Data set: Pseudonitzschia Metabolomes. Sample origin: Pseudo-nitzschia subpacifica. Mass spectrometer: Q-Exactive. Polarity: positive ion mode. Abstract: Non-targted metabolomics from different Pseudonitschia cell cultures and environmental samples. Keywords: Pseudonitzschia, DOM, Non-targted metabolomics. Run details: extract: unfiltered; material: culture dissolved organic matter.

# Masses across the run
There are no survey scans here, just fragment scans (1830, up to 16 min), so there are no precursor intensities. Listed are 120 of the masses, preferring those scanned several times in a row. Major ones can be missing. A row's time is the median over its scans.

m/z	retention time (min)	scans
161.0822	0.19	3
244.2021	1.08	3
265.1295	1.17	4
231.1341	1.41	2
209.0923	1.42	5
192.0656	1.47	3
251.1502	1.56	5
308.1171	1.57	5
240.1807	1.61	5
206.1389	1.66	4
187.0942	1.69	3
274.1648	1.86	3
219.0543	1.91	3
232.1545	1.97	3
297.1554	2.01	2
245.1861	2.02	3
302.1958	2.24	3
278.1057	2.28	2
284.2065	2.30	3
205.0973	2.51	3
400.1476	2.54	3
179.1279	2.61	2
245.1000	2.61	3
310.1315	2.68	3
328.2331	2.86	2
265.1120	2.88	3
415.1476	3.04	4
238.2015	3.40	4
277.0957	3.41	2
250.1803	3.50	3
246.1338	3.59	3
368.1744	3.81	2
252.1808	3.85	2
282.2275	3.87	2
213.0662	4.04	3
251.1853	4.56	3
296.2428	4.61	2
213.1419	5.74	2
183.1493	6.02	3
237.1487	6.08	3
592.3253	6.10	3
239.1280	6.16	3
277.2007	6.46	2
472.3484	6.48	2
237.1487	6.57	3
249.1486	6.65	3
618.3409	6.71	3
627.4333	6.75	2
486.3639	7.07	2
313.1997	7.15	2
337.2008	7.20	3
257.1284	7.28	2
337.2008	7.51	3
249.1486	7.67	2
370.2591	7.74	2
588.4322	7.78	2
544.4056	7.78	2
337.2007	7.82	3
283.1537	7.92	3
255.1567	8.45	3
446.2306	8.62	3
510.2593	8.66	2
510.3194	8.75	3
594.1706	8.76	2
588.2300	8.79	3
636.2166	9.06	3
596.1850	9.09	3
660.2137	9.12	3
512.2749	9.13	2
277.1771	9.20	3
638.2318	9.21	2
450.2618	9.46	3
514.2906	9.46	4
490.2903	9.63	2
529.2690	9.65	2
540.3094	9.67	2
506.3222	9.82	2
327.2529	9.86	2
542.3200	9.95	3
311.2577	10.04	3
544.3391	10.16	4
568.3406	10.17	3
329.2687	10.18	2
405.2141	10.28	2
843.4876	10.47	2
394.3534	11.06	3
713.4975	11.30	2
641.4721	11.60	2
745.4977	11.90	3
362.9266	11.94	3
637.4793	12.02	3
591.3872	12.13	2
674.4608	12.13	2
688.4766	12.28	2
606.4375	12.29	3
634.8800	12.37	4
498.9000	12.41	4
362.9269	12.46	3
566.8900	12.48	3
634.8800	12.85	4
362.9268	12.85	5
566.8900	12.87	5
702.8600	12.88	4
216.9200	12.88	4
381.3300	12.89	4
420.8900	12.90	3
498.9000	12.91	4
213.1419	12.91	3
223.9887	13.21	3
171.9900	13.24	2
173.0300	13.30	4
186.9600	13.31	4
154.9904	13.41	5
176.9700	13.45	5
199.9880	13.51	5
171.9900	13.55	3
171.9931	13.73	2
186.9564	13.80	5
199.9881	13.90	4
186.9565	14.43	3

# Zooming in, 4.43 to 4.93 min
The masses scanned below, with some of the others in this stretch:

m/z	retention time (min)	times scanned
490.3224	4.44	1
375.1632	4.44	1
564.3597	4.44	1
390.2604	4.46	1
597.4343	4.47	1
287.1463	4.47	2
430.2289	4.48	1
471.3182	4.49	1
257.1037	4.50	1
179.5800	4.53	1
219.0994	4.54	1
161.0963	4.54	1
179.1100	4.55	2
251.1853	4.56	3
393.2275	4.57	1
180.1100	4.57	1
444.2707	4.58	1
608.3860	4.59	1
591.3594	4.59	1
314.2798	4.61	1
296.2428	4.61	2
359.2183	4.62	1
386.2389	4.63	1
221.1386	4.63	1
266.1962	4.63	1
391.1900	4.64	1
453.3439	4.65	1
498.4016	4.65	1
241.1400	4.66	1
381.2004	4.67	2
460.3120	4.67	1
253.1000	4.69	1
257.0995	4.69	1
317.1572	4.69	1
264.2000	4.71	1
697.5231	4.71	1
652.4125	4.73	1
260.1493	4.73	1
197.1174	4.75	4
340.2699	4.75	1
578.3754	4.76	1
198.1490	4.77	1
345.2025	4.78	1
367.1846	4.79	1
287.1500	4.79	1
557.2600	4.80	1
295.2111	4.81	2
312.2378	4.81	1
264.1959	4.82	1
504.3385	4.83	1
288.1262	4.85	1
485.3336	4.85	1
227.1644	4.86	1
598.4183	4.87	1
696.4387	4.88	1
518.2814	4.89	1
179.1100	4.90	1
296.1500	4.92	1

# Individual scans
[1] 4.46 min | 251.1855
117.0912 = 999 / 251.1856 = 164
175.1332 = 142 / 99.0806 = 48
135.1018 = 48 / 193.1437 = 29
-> C12H27O5+; most likely C12H26O5 as [M+H]+. No structure assigned. Estimated probability 1.00. Likely class: Organooxygen compounds.
Fragment ions: 99.0806: C6H11O+; 117.0912: C6H13O2+ (loss of C6H14O3); 135.1018: C6H15O3+ (loss of C6H12O2); 175.1332: C9H19O3+ (loss of C3H8O2); 251.1856: precursor
Candidates for C12H26O5 [M+H]+, with the chance of each: CC(O)COCC(C)OC(C)COCC(C)O 0.29; Tetrapropylene glycol, CC(O)COC(C)COC(C)COC(C)CO 0.18; CC(O)COC(C)COCC(C)OCC(C)O 0.17; 1-[2-[2-(2-hydroxypropoxy)propoxy]propoxy]propan-2-ol, CC(O)COCC(C)OCC(C)OCC(C)O 0.09; 3-[3-[3-(3-hydroxypropoxy)propoxy]propoxy]propan-1-ol, OCCCOCCCOCCCOCCCO 0.09; something else 0.18

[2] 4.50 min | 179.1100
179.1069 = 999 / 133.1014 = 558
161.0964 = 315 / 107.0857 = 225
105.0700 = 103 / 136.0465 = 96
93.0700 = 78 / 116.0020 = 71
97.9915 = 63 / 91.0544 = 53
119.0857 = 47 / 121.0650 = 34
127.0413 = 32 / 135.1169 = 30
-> Unassigned.

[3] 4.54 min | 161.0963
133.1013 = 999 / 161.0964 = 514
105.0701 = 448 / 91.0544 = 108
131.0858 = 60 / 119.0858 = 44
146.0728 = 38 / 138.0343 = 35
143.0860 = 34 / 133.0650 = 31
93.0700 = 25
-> Ion formula C11H13O+; adduct and structure open. Possibly formed in the source. Estimated probability 1.00.
Fragment ions: 91.0544: C7H7+ (loss of C4H6O); 105.0701: C8H9+ (loss of C3H4O); 119.0858: C9H11+ (loss of C2H2O); 131.0858: C10H11+ (loss of CH2O); 133.1013: C10H13+ (loss of CO); 161.0964: precursor

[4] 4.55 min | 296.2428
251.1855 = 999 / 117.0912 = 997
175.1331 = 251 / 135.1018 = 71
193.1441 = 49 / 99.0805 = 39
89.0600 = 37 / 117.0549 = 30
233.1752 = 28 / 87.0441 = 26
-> Tentatively CCOCC(C)OCC(C)OCC(C)OCC(C)O (C14H30O5, [M+NH4]+). Estimated probability 0.62.
Fragment ions: 117.0912: C6H13O2+; 135.1018: C6H15O3+ (loss of C8H19NO2); 193.1441: C9H21O4+ (loss of C5H13NO); 251.1855: C12H27O5+ (loss of C2H7N)
Candidates for C14H30O5 [M+NH4]+, with the chance of each: CCOCC(C)OCC(C)OCC(C)OCC(C)O 0.62; 2-[2-[2-(2-ethoxypropoxy)propoxy]propoxy]propan-1-ol, CCOC(C)COC(C)COC(C)COC(C)CO 0.06; something else 0.32

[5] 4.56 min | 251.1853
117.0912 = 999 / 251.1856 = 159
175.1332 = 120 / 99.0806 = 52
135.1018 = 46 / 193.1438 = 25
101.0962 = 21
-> Ion formula C12H27O5+; adduct and structure open. Estimated probability 1.00.
Fragment ions: 99.0806: C6H11O+; 117.0912: C6H13O2+ (loss of C6H14O3); 135.1018: C6H15O3+ (loss of C6H12O2); 175.1332: C9H19O3+ (loss of C3H8O2); 251.1856: precursor

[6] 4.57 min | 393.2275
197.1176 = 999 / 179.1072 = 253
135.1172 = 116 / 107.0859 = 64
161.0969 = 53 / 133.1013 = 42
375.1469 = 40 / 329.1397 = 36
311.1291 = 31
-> Ion formula C22H33O6+; adduct and structure open. Estimated probability 1.00.
Fragment ions: 107.0859: C8H11+; 133.1013: C10H13+; 135.1172: C10H15+; 161.0969: C11H13O+; 179.1072: C11H15O2+; 197.1176: C11H17O3+ (loss of C11H16O3)

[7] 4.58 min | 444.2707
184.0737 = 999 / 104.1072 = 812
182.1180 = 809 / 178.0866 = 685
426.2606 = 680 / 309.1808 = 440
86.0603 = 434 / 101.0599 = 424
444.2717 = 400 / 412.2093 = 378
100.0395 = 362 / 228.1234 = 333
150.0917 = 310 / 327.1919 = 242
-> Mass differences fit H2O to 426.2606. Small ions: 150.0917 C9H12NO+, 104.1072 C5H14NO+, 101.0599 C5H9O2+, 100.0395 C4H6NO2+, 86.0603 C4H8NO+.

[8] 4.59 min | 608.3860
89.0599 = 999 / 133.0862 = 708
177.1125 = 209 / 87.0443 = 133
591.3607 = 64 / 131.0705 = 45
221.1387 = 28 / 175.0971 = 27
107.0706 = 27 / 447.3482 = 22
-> Formula C26H54O14, ion [M+NH4]+. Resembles HO-PEG13-OH (C(COCCOCCOCCOCCOCCOCCOCCOCCOCCO)OCCOCCOCCO) but not peak for peak; possibly an isomer.
Fragment ions: 87.0443: C4H7O2+; 89.0599: C4H9O2+; 133.0862: C6H13O3+; 177.1125: C8H17O4+; 221.1387: C10H21O5+

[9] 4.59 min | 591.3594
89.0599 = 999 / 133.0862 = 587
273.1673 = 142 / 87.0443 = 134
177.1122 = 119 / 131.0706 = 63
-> Comes out with scan 8, and the two masses fit one molecule, C26H54O14, as [M+NH4]+ there and [M+H]+ here. [M+H]+ of C26H54O14. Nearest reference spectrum HO-PEG13-OH, OCCOCCOCCOCCOCCOCCOCCOCCOCCOCCOCCOCCOCCO; the fit is partial, so an isomer is as likely.
Fragment ions: 87.0443: C4H7O2+; 89.0599: C4H9O2+; 131.0706: C6H11O3+; 133.0862: C6H13O3+; 177.1122: C8H17O4+

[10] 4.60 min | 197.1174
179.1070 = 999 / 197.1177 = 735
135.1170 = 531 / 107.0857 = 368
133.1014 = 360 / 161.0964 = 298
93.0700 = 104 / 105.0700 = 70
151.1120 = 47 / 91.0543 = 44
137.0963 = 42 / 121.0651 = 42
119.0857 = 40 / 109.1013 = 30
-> Loliolide, C11H16O3, [M+H]+, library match (level 2). SMILES C12(C)CC(O)CC(C)(C)C1=CC(=O)O2.
Fragment ions: 91.0543: C7H7+ (loss of C4H10O3); 93.0700: C7H9+ (loss of C4H8O3); 105.0700: C8H9+ (loss of C3H8O3); 107.0857: C8H11+ (loss of C3H6O3); 109.1013: C8H13+ (loss of C3H4O3); 119.0857: C9H11+ (loss of C2H6O3); 121.0651: C8H9O+ (loss of C3H8O2); 133.1014: C10H13+ (loss of CH2O2 + H2O); 135.1170: C10H15+ (loss of CH2O3); 137.0963: C9H13O+ (loss of C2H4O2); 151.1120: C10H15O+ (loss of CH2O2); 161.0964: C11H13O+ (loss of 2 H2O); 179.1070: C11H15O2+ (loss of H2O); 197.1177: precursor

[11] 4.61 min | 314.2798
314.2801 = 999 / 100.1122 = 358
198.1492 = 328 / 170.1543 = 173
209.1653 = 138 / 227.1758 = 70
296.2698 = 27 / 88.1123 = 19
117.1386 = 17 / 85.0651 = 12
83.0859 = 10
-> C17H36N3O2+; most likely C17H35N3O2 as [M+H]+. No structure assigned. Estimated probability 0.98.
Fragment ions: 88.1123: C5H14N+; 100.1122: C6H14N+; 117.1386: C6H17N2+ (loss of C11H19NO2); 170.1543: C10H20NO+ (loss of C7H16N2O); 198.1492: C11H20NO2+ (loss of C6H16N2); 227.1758: C12H23N2O2+ (loss of C5H13N); 296.2698: C17H34N3O+ (loss of H2O); 314.2801: precursor
Candidates for C17H35N3O2 [M+H]+, with the chance of each: CCCCCNC(=O)CCCCC(=O)NCCCCCCN (in silico) 0.20; something else 0.80

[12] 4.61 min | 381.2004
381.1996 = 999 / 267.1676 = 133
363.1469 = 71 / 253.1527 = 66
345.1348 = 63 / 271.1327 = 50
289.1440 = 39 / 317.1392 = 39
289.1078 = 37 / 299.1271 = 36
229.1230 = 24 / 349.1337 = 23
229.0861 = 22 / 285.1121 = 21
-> No confident match or formula.

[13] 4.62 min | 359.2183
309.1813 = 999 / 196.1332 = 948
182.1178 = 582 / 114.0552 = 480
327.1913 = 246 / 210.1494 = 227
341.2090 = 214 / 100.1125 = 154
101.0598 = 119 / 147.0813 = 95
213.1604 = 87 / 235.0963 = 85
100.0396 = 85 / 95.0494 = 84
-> C17H31N2O6+; most likely C17H30N2O6 as [M+H]+. No structure assigned. Estimated probability 0.97. Likely class: Carboxylic acids and derivatives.
Fragment ions: 95.0494: C6H7O+; 100.0396: C4H6NO2+; 100.1125: C6H14N+; 101.0598: C5H9O2+; 114.0552: C5H8NO2+; 147.0813: C10H11O+; 182.1178: C10H16NO2+ (loss of C7H15NO4); 196.1332: C11H18NO2+ (loss of C6H13NO4); 210.1494: C12H20NO2+ (loss of C5H11NO4); 213.1604: C11H21N2O2+ (loss of C6H10O4); 309.1813: C16H25N2O4+; 327.1913: C16H27N2O5+ (loss of CH4O)

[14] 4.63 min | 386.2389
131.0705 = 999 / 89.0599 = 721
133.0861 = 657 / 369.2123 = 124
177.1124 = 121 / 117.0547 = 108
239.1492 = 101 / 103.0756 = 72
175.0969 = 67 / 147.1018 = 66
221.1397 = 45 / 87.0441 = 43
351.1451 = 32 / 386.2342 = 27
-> C16H36NO9+; most likely C16H32O9 as [M+NH4]+. No structure assigned. Estimated probability 0.99.
Fragment ions: 87.0441: C4H7O2+; 89.0599: C4H9O2+; 103.0756: C5H11O2+; 117.0547: C5H9O3+; 131.0705: C6H11O3+; 133.0861: C6H13O3+; 147.1018: C7H15O3+; 175.0969: C8H15O4+; 177.1124: C8H17O4+; 239.1492: C10H23O6+ (loss of C6H13NO3); 369.2123: C16H33O9+ (loss of NH3)
Candidates for C16H32O9 [M+NH4]+, with the chance of each: COC(=O)CCOCCOCCOCCOCCOCCOCCO 0.16; something else 0.84

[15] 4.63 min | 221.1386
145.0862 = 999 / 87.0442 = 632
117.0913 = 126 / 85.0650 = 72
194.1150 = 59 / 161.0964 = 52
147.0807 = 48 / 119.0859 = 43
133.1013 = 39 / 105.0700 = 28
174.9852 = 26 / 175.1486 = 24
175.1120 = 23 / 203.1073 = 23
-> C10H21O5+; most likely C10H20O5 as [M+H]+. No structure assigned. Estimated probability 0.97.
Fragment ions: 85.0650: C5H9O+ (loss of C5H12O4); 87.0442: C4H7O2+ (loss of C6H14O3); 117.0913: C6H13O2+ (loss of C4H8O3); 119.0859: C9H11+; 145.0862: C7H13O3+ (loss of C3H8O2)

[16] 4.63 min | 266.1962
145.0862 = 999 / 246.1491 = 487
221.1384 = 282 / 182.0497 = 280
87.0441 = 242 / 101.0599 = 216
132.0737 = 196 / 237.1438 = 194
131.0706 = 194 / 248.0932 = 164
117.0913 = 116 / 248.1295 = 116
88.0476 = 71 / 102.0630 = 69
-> Mass differences fit C2H7N to 221.1384. Small ions: 117.0913 C6H13O2+.

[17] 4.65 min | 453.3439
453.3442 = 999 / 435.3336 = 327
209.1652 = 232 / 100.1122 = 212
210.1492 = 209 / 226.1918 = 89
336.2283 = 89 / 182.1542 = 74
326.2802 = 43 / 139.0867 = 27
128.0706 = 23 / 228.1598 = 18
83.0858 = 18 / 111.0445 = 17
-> Ion formula C24H45N4O4+; adduct and structure open. Estimated probability 1.00.
Fragment ions: 83.0858: C6H11+; 100.1122: C6H14N+; 111.0445: C6H7O2+; 128.0706: C6H10NO2+; 139.0867: C7H11N2O+; 182.1542: C11H20NO+; 209.1652: C12H21N2O+; 210.1492: C12H20NO2+; 226.1918: C12H24N3O+; 228.1598: C12H22NO3+; 326.2802: C18H36N3O2+ (loss of C6H9NO2); 336.2283: C18H30N3O3+ (loss of C6H15NO); 435.3336: C24H43N4O3+ (loss of H2O); 453.3442: precursor

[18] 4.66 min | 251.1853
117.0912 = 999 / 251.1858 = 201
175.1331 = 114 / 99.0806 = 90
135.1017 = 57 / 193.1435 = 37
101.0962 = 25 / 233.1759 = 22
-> Ion formula C12H27O5+; adduct and structure open. Estimated probability 1.00.
Fragment ions: 99.0806: C6H11O+; 117.0912: C6H13O2+ (loss of C6H14O3); 135.1017: C6H15O3+ (loss of C6H12O2); 175.1331: C9H19O3+ (loss of C3H8O2); 251.1858: precursor

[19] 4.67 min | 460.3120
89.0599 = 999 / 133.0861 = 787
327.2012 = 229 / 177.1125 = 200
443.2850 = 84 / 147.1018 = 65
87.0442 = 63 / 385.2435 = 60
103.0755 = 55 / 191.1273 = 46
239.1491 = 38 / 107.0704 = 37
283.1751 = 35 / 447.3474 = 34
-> C20H46NO10+; most likely C20H42O10 as [M+NH4]+. No structure assigned. Estimated probability 0.99.
Fragment ions: 87.0442: C4H7O2+; 89.0599: C4H9O2+; 103.0755: C5H11O2+; 133.0861: C6H13O3+; 147.1018: C7H15O3+; 177.1125: C8H17O4+; 191.1273: C9H19O4+; 327.2012: C14H31O8+ (loss of C6H15NO2); 385.2435: C17H37O9+ (loss of C3H9NO); 443.2850: C20H43O10+ (loss of NH3)
Candidates for C20H42O10 [M+NH4]+, with the chance of each: CC(O)COC(C)COCCOCCOCCOCCOCCOCCOCCO (in silico) 0.09; CC(CO)OCC(C)OCCOCCOCCOCCOCCOCCOCCO (in silico) 0.06; something else 0.85

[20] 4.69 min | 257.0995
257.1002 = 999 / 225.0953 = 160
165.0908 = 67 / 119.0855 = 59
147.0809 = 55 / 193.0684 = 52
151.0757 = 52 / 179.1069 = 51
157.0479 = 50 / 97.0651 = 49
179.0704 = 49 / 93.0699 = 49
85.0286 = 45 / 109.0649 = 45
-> Small ions: 119.0855 C9H11+, 97.0651 C6H9O+, 93.0699 C7H9+, 85.0286 C4H5O2+.

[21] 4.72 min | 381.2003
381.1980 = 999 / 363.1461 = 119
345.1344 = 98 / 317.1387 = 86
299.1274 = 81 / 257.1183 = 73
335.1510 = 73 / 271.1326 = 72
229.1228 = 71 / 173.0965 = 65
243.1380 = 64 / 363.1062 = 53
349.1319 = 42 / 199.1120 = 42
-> Elutes with scan 13, and the two masses fit one molecule, C17H30N2O6, as [M+H]+ there and [M+Na]+ here. So this ion is probably C17H30N2NaO6+.
Fragment ions: 173.0965: C12H13O+; 199.1120: C14H15O+; 229.1228: C15H17O2+; 243.1380: C16H19O2+; 257.1183: C16H17O3+; 381.1980: precursor

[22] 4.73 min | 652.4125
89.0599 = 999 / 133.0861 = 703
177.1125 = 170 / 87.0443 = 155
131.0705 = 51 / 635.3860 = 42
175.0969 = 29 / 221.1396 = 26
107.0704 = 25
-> Level 3: C28H58O15 | [M+NH4]+ | HO-PEG14-OH or isomer | OCCOCCOCCOCCOCCOCCOCCOCCOCCOCCOCCOCCOCCOCCO.
Fragment ions: 87.0443: C4H7O2+; 89.0599: C4H9O2+; 131.0705: C6H11O3+; 133.0861: C6H13O3+; 175.0969: C8H15O4+; 177.1125: C8H17O4+; 221.1396: C10H21O5+; 635.3860: C28H59O15+ (loss of NH3)

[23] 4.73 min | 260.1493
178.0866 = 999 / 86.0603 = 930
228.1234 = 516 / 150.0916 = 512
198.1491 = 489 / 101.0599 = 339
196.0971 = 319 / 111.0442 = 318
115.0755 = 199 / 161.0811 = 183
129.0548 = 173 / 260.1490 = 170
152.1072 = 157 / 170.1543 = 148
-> C12H22NO5+; most likely C12H21NO5 as [M+H]+. No structure assigned. Estimated probability 0.97.
Fragment ions: 86.0603: C4H8NO+ (loss of C8H14O4); 101.0599: C5H9O2+ (loss of C7H13NO3); 111.0442: C6H7O2+ (loss of C6H15NO3); 115.0755: C6H11O2+ (loss of C6H11NO3); 129.0548: C6H9O3+ (loss of C6H13NO2); 150.0916: C9H12NO+; 152.1072: C9H14NO+ (loss of C3H8O4); 161.0811: C7H13O4+ (loss of C5H9NO); 170.1543: C10H20NO+ (loss of C2H2O4); 178.0866: C10H12NO2+; 196.0971: C10H14NO3+; 198.1491: C11H20NO2+ (loss of CH2O3); 228.1234: C11H18NO4+ (loss of CH4O); 260.1490: precursor

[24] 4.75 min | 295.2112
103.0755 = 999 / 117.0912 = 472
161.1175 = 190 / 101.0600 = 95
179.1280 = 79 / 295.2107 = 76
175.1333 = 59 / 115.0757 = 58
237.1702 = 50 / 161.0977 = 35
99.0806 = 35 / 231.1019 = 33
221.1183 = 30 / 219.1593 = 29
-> C14H31O6+; most likely C14H30O6 as [M+H]+. No structure assigned. Estimated probability 0.97. Likely class: Organooxygen compounds.
Fragment ions: 101.0600: C5H9O2+; 103.0755: C5H11O2+ (loss of C9H20O4); 115.0757: C6H11O2+; 117.0912: C6H13O2+ (loss of C8H18O4); 161.1175: C8H17O3+ (loss of C6H14O3); 175.1333: C9H19O3+ (loss of C5H12O3); 179.1280: C8H19O4+ (loss of C6H12O2); 237.1702: C11H25O5+ (loss of C3H6O); 295.2107: precursor
Candidates for C14H30O6 [M+H]+, with the chance of each: CC(O)COC(C)COC(C)COC(C)COCCO (in silico) 0.14; CC(O)COCC(C)OCCOC(C)COCC(C)O 0.03; something else 0.83

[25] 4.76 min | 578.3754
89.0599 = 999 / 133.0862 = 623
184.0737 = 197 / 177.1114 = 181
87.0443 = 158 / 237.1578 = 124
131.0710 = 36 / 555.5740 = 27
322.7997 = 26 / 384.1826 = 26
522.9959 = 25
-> C25H56NO13+; most likely C25H52O13 as [M+NH4]+. No structure assigned. Estimated probability 0.93.
Fragment ions: 87.0443: C4H7O2+; 89.0599: C4H9O2+; 133.0862: C6H13O3+
Candidates for C25H52O13 [M+NH4]+, with the chance of each: COCCOCCOCCOCCOCCOCCOCCOCCOCCOCCOCCOCCO 0.19; CC(O)COCCOCCOCCOCCOCCOCCOCCOCCOCCOCCOCCO 0.11; something else 0.70

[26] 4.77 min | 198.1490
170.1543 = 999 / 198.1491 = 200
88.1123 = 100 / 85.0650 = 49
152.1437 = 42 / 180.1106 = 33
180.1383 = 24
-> Ion formula C11H20NO2+; adduct and structure open. Estimated probability 1.00.
Fragment ions: 85.0650: C5H9O+ (loss of C6H11NO); 88.1123: C5H14N+ (loss of C6H6O2); 152.1437: C10H18N+ (loss of CH2O2); 170.1543: C10H20NO+ (loss of CO); 198.1491: precursor

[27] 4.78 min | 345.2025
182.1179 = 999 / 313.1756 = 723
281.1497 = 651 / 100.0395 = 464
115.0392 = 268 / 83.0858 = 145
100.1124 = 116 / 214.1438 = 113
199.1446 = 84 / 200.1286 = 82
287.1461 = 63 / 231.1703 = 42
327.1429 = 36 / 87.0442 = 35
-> [M+H]+ of C16H28N2O6, probably COC(=O)CCC(=O)NCCCCCCNC(=O)CCC(=O)OC. Estimated probability 0.71.
Fragment ions: 83.0858: C6H11+; 100.0395: C4H6NO2+; 100.1124: C6H14N+; 115.0392: C5H7O3+; 182.1179: C10H16NO2+ (loss of C6H13NO4); 199.1446: C10H19N2O2+ (loss of C6H10O4); 200.1286: C10H18NO3+ (loss of C6H11NO3); 214.1438: C11H20NO3+ (loss of C5H9NO3); 231.1703: C11H23N2O3+ (loss of C5H6O3); 281.1497: C14H21N2O4+; 313.1756: C15H25N2O5+ (loss of CH4O)
Candidates for C16H28N2O6 [M+H]+, with the chance of each: COC(=O)CCC(=O)NCCCCCCNC(=O)CCC(=O)OC 0.71; something else 0.29

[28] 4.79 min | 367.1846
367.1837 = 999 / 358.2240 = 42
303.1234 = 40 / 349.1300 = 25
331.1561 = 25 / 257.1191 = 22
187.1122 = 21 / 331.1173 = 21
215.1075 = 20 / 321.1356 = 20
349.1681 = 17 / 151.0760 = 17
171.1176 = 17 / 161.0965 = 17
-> Elutes with scan 27, and together they fit one molecule, C16H28N2O6, as [M+H]+ there and [M+Na]+ here. That would make the ion C16H28N2NaO6+.

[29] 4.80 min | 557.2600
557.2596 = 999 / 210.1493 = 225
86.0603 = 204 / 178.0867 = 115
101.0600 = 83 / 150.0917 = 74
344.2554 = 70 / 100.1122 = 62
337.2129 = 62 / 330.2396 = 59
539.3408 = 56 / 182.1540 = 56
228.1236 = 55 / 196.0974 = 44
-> Small ions: 150.0917 C9H12NO+, 101.0600 C5H9O2+, 100.1122 C6H14N+, 86.0603 C4H8NO+.

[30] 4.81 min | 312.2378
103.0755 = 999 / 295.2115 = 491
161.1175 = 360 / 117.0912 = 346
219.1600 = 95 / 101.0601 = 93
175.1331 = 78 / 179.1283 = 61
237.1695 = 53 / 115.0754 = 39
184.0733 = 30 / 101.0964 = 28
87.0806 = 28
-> Elutes with scan 24, and the two masses fit one molecule, C14H30O6, as [M+H]+ there and [M+NH4]+ here. That would make the ion C14H34NO6+.
Fragment ions: 101.0601: C5H9O2+; 103.0755: C5H11O2+; 117.0912: C6H13O2+; 161.1175: C8H17O3+; 179.1283: C8H19O4+ (loss of C6H15NO2); 219.1600: C11H23O4+; 237.1695: C11H25O5+ (loss of C3H9NO); 295.2115: C14H31O6+ (loss of NH3)
Candidates for C14H30O6 [M+NH4]+, with the chance of each: OCCCOCCCOCCCOCCOCCCO (in silico) 0.10; OCCCOCCCOCCCOCCCOCCO (in silico) 0.03; something else 0.87

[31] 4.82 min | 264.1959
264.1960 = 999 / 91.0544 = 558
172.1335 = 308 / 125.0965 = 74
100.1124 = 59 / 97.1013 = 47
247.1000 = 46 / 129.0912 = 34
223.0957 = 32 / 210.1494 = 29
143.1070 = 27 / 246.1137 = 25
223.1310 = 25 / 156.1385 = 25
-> C16H26NO2+; most likely C16H26NO2 as [M]+. No structure assigned. Estimated probability 0.88.
Fragment ions: 91.0544: C7H7+ (loss of C9H19NO2); 97.1013: C7H13+ (loss of C9H13NO2); 100.1124: C6H14N+ (loss of C10H12O2); 125.0965: C8H13O+ (loss of C8H13NO); 129.0912: C7H13O2+ (loss of C9H13N); 143.1070: C8H15O2+ (loss of C8H11N); 156.1385: C9H18NO+ (loss of C7H8O); 172.1335: C9H18NO2+ (loss of C7H8); 210.1494: C12H20NO2+ (loss of C4H6); 264.1960: precursor
Candidates, with the chance of each: COC(=O)CCCCC[N+](C)(C)Cc1ccccc1 as [M]+ (in silico) 0.21; methyl 6-[benzyl(ethyl)amino]hexanoate, CCN(CCCCCC(=O)OC)Cc1ccccc1 as [M+H]+ 0.09; something else 0.70

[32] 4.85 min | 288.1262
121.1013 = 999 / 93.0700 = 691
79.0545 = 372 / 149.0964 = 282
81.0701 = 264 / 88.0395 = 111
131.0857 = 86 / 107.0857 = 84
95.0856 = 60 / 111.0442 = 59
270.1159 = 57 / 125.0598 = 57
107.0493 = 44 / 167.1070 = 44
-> C13H22NO4S+; most likely C13H21NO4S as [M+H]+. No structure assigned. Estimated probability 0.95.
Fragment ions: 79.0545: C6H7+; 81.0701: C6H9+; 88.0395: C3H6NO2+; 93.0700: C7H9+ (loss of C6H13NO4S); 95.0856: C7H11+ (loss of C6H11NO4S); 107.0493: C7H7O+ (loss of C6H15NO3S); 107.0857: C8H11+ (loss of C5H11NO4S); 111.0442: C6H7O2+ (loss of C7H15NO2S); 121.1013: C9H13+ (loss of C4H9NO4S); 125.0598: C7H9O2+ (loss of C6H13NO2S); 131.0857: C10H11+; 149.0964: C10H13O+ (loss of C3H9NO3S); 167.1070: C10H15O2+ (loss of C3H7NO2S); 270.1159: C13H20NO3S+ (loss of H2O)

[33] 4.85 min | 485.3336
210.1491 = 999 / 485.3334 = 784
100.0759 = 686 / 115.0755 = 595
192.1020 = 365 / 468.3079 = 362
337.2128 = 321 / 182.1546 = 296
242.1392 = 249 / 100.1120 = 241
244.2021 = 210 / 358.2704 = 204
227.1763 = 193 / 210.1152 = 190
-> C24H45N4O6+; most likely C24H44N4O6 as [M+H]+. No structure assigned. Estimated probability 0.99.
Fragment ions: 100.0759: C5H10NO+; 100.1120: C6H14N+; 115.0755: C6H11O2+; 182.1546: C11H20NO+; 192.1020: C11H14NO2+; 210.1152: C14H14N2+•; 210.1491: C12H20NO2+; 227.1763: C12H23N2O2+; 242.1392: C12H20NO4+; 244.2021: C12H26N3O2+; 337.2128: C18H29N2O4+ (loss of C6H16N2O2); 358.2704: C18H36N3O4+ (loss of C6H9NO2); 468.3079: C24H42N3O6+ (loss of NH3); 485.3334: precursor

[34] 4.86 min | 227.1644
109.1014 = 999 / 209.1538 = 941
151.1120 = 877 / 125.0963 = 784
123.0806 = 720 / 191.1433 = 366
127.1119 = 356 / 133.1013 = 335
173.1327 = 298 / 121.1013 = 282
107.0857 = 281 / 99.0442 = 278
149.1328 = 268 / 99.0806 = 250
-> C13H23O3+; most likely C13H22O3 as [M+H]+. No structure assigned. Estimated probability 0.89.
Fragment ions: 99.0442: C5H7O2+ (loss of C8H16O); 99.0806: C6H11O+ (loss of C7H12O2); 107.0857: C8H11+ (loss of C5H12O3); 109.1014: C8H13+ (loss of C5H10O3); 121.1013: C9H13+ (loss of C4H10O3); 123.0806: C8H11O+ (loss of C5H12O2); 125.0963: C8H13O+ (loss of C5H10O2); 127.1119: C8H15O+ (loss of C5H8O2); 133.1013: C10H13+; 149.1328: C11H17+ (loss of C2H6O3); 151.1120: C10H15O+ (loss of C3H8O2); 173.1327: C13H17+ (loss of 3 H2O); 191.1433: C13H19O+ (loss of 2 H2O); 209.1538: C13H21O2+ (loss of H2O)
Candidates for C13H22O3 [M+H]+, with the chance of each: 6,6-dimethyl-2,5,10-undecanetrione, CC(=O)CCCC(C)(C)C(=O)CCC(C)=O 0.19; something else 0.81

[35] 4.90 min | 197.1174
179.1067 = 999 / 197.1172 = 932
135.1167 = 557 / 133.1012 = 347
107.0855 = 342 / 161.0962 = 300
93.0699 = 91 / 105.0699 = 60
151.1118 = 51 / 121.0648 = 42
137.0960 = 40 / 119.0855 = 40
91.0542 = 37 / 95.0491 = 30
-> Neutral formula C11H16O3 ([M+H]+); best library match Loliolide, SMILES CC1(C)CC(O)CC2(C)OC(=O)C=C12.
Fragment ions: 91.0542: C7H7+ (loss of C4H10O3); 93.0699: C7H9+ (loss of C4H8O3); 95.0491: C6H7O+ (loss of C5H10O2); 105.0699: C8H9+ (loss of C3H8O3); 107.0855: C8H11+ (loss of C3H6O3); 119.0855: C9H11+ (loss of C2H6O3); 121.0648: C8H9O+ (loss of C3H8O2); 133.1012: C10H13+ (loss of CH2O2 + H2O); 135.1167: C10H15+ (loss of CH2O3); 137.0960: C9H13O+ (loss of C2H4O2); 151.1118: C10H15O+ (loss of CH2O2); 161.0962: C11H13O+ (loss of 2 H2O); 179.1067: C11H15O2+ (loss of H2O); 197.1172: precursor

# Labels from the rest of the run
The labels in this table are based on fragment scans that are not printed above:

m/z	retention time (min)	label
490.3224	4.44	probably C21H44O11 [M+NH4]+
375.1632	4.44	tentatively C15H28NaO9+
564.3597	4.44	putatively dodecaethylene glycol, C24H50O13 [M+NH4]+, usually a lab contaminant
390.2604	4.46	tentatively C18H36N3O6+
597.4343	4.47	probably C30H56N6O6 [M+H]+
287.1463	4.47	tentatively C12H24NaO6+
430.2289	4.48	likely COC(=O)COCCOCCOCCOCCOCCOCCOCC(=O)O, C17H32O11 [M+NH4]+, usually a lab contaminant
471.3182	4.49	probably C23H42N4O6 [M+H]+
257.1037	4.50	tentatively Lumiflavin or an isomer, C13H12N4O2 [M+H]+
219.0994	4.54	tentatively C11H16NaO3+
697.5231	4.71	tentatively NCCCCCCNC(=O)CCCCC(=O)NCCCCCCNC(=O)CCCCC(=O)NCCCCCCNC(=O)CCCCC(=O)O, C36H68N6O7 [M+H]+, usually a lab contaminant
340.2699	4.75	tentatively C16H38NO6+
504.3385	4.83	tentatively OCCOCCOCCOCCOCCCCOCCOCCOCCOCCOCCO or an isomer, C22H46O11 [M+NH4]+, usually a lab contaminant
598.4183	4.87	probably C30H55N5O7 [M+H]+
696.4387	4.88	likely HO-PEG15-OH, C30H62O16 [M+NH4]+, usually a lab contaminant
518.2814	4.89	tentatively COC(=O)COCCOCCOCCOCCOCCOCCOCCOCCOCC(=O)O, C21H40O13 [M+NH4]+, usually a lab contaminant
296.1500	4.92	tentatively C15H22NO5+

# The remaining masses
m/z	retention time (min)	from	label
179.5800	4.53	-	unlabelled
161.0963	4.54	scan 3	C11H13O+
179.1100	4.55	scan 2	unlabelled
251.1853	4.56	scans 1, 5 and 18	probably C12H26O5 [M+H]+
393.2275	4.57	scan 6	C22H33O6+
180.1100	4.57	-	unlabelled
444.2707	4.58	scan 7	unlabelled
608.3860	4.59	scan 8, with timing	probably [M+NH4]+ of the molecule that gives 591.3594 (tentatively HO-PEG13-OH or an isomer), usually a lab contaminant
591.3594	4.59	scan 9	tentatively HO-PEG13-OH or an isomer, C26H54O14 [M+H]+, usually a lab contaminant
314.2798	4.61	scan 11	probably C17H35N3O2 [M+H]+
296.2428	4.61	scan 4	tentatively CCOCC(C)OCC(C)OCC(C)OCC(C)O, C14H30O5 [M+NH4]+, usually a lab contaminant
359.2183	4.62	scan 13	probably C17H30N2O6 [M+H]+
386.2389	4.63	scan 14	probably C16H32O9 [M+NH4]+
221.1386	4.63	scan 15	probably C10H20O5 [M+H]+
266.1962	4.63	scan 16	unlabelled
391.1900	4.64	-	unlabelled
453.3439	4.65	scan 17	C24H45N4O4+
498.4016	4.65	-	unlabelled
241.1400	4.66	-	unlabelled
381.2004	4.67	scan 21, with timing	probably [M+Na]+ of the molecule that gives 359.2183 (C17H30N2O6)
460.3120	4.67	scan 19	probably C20H42O10 [M+NH4]+
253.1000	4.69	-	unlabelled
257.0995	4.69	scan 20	unlabelled
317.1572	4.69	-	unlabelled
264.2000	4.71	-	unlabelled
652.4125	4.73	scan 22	tentatively HO-PEG14-OH or an isomer, C28H58O15 [M+NH4]+, usually a lab contaminant
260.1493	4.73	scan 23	probably C12H21NO5 [M+H]+
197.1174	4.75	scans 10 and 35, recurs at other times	putatively Loliolide, C11H16O3 [M+H]+ (perhaps background, or a peak's tail)
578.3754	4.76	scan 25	probably C25H52O13 [M+NH4]+
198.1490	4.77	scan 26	C11H20NO2+
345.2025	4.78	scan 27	likely COC(=O)CCC(=O)NCCCCCCNC(=O)CCC(=O)OC, C16H28N2O6 [M+H]+, usually a lab contaminant
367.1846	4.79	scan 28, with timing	probably [M+Na]+ of the molecule that gives 345.2025 (likely COC(=O)CCC(=O)NCCCCCCNC(=O)CCC(=O)OC), usually a lab contaminant
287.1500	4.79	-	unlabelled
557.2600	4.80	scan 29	unlabelled
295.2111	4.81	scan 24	probably C14H30O6 [M+H]+
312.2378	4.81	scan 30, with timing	probably [M+NH4]+ of the molecule that gives 295.2111 (C14H30O6)
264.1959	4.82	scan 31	probably C16H26NO2 [M]+
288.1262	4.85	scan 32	probably C13H21NO4S [M+H]+
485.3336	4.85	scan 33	probably C24H44N4O6 [M+H]+
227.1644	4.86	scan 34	probably C13H22O3 [M+H]+
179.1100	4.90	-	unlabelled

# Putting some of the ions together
- At 4.59 min, 2 masses probably come from one molecule, tentatively HO-PEG13-OH or an isomer (C26H54O14), usually a lab contaminant: 591.3594 [M+H]+ and 608.3860 [M+NH4]+.
- At 4.62 min, 2 masses probably come from one molecule, C17H30N2O6: 359.2183 [M+H]+ and 381.2004 [M+Na]+.
- At 4.78 min, 2 masses probably come from one molecule, likely COC(=O)CCC(=O)NCCCCCCNC(=O)CCC(=O)OC (C16H28N2O6), usually a lab contaminant: 345.2025 [M+H]+ and 367.1846 [M+Na]+.
- At 4.81 min, 2 masses probably come from one molecule, C14H30O6: 295.2111 [M+H]+ and 312.2378 [M+NH4]+.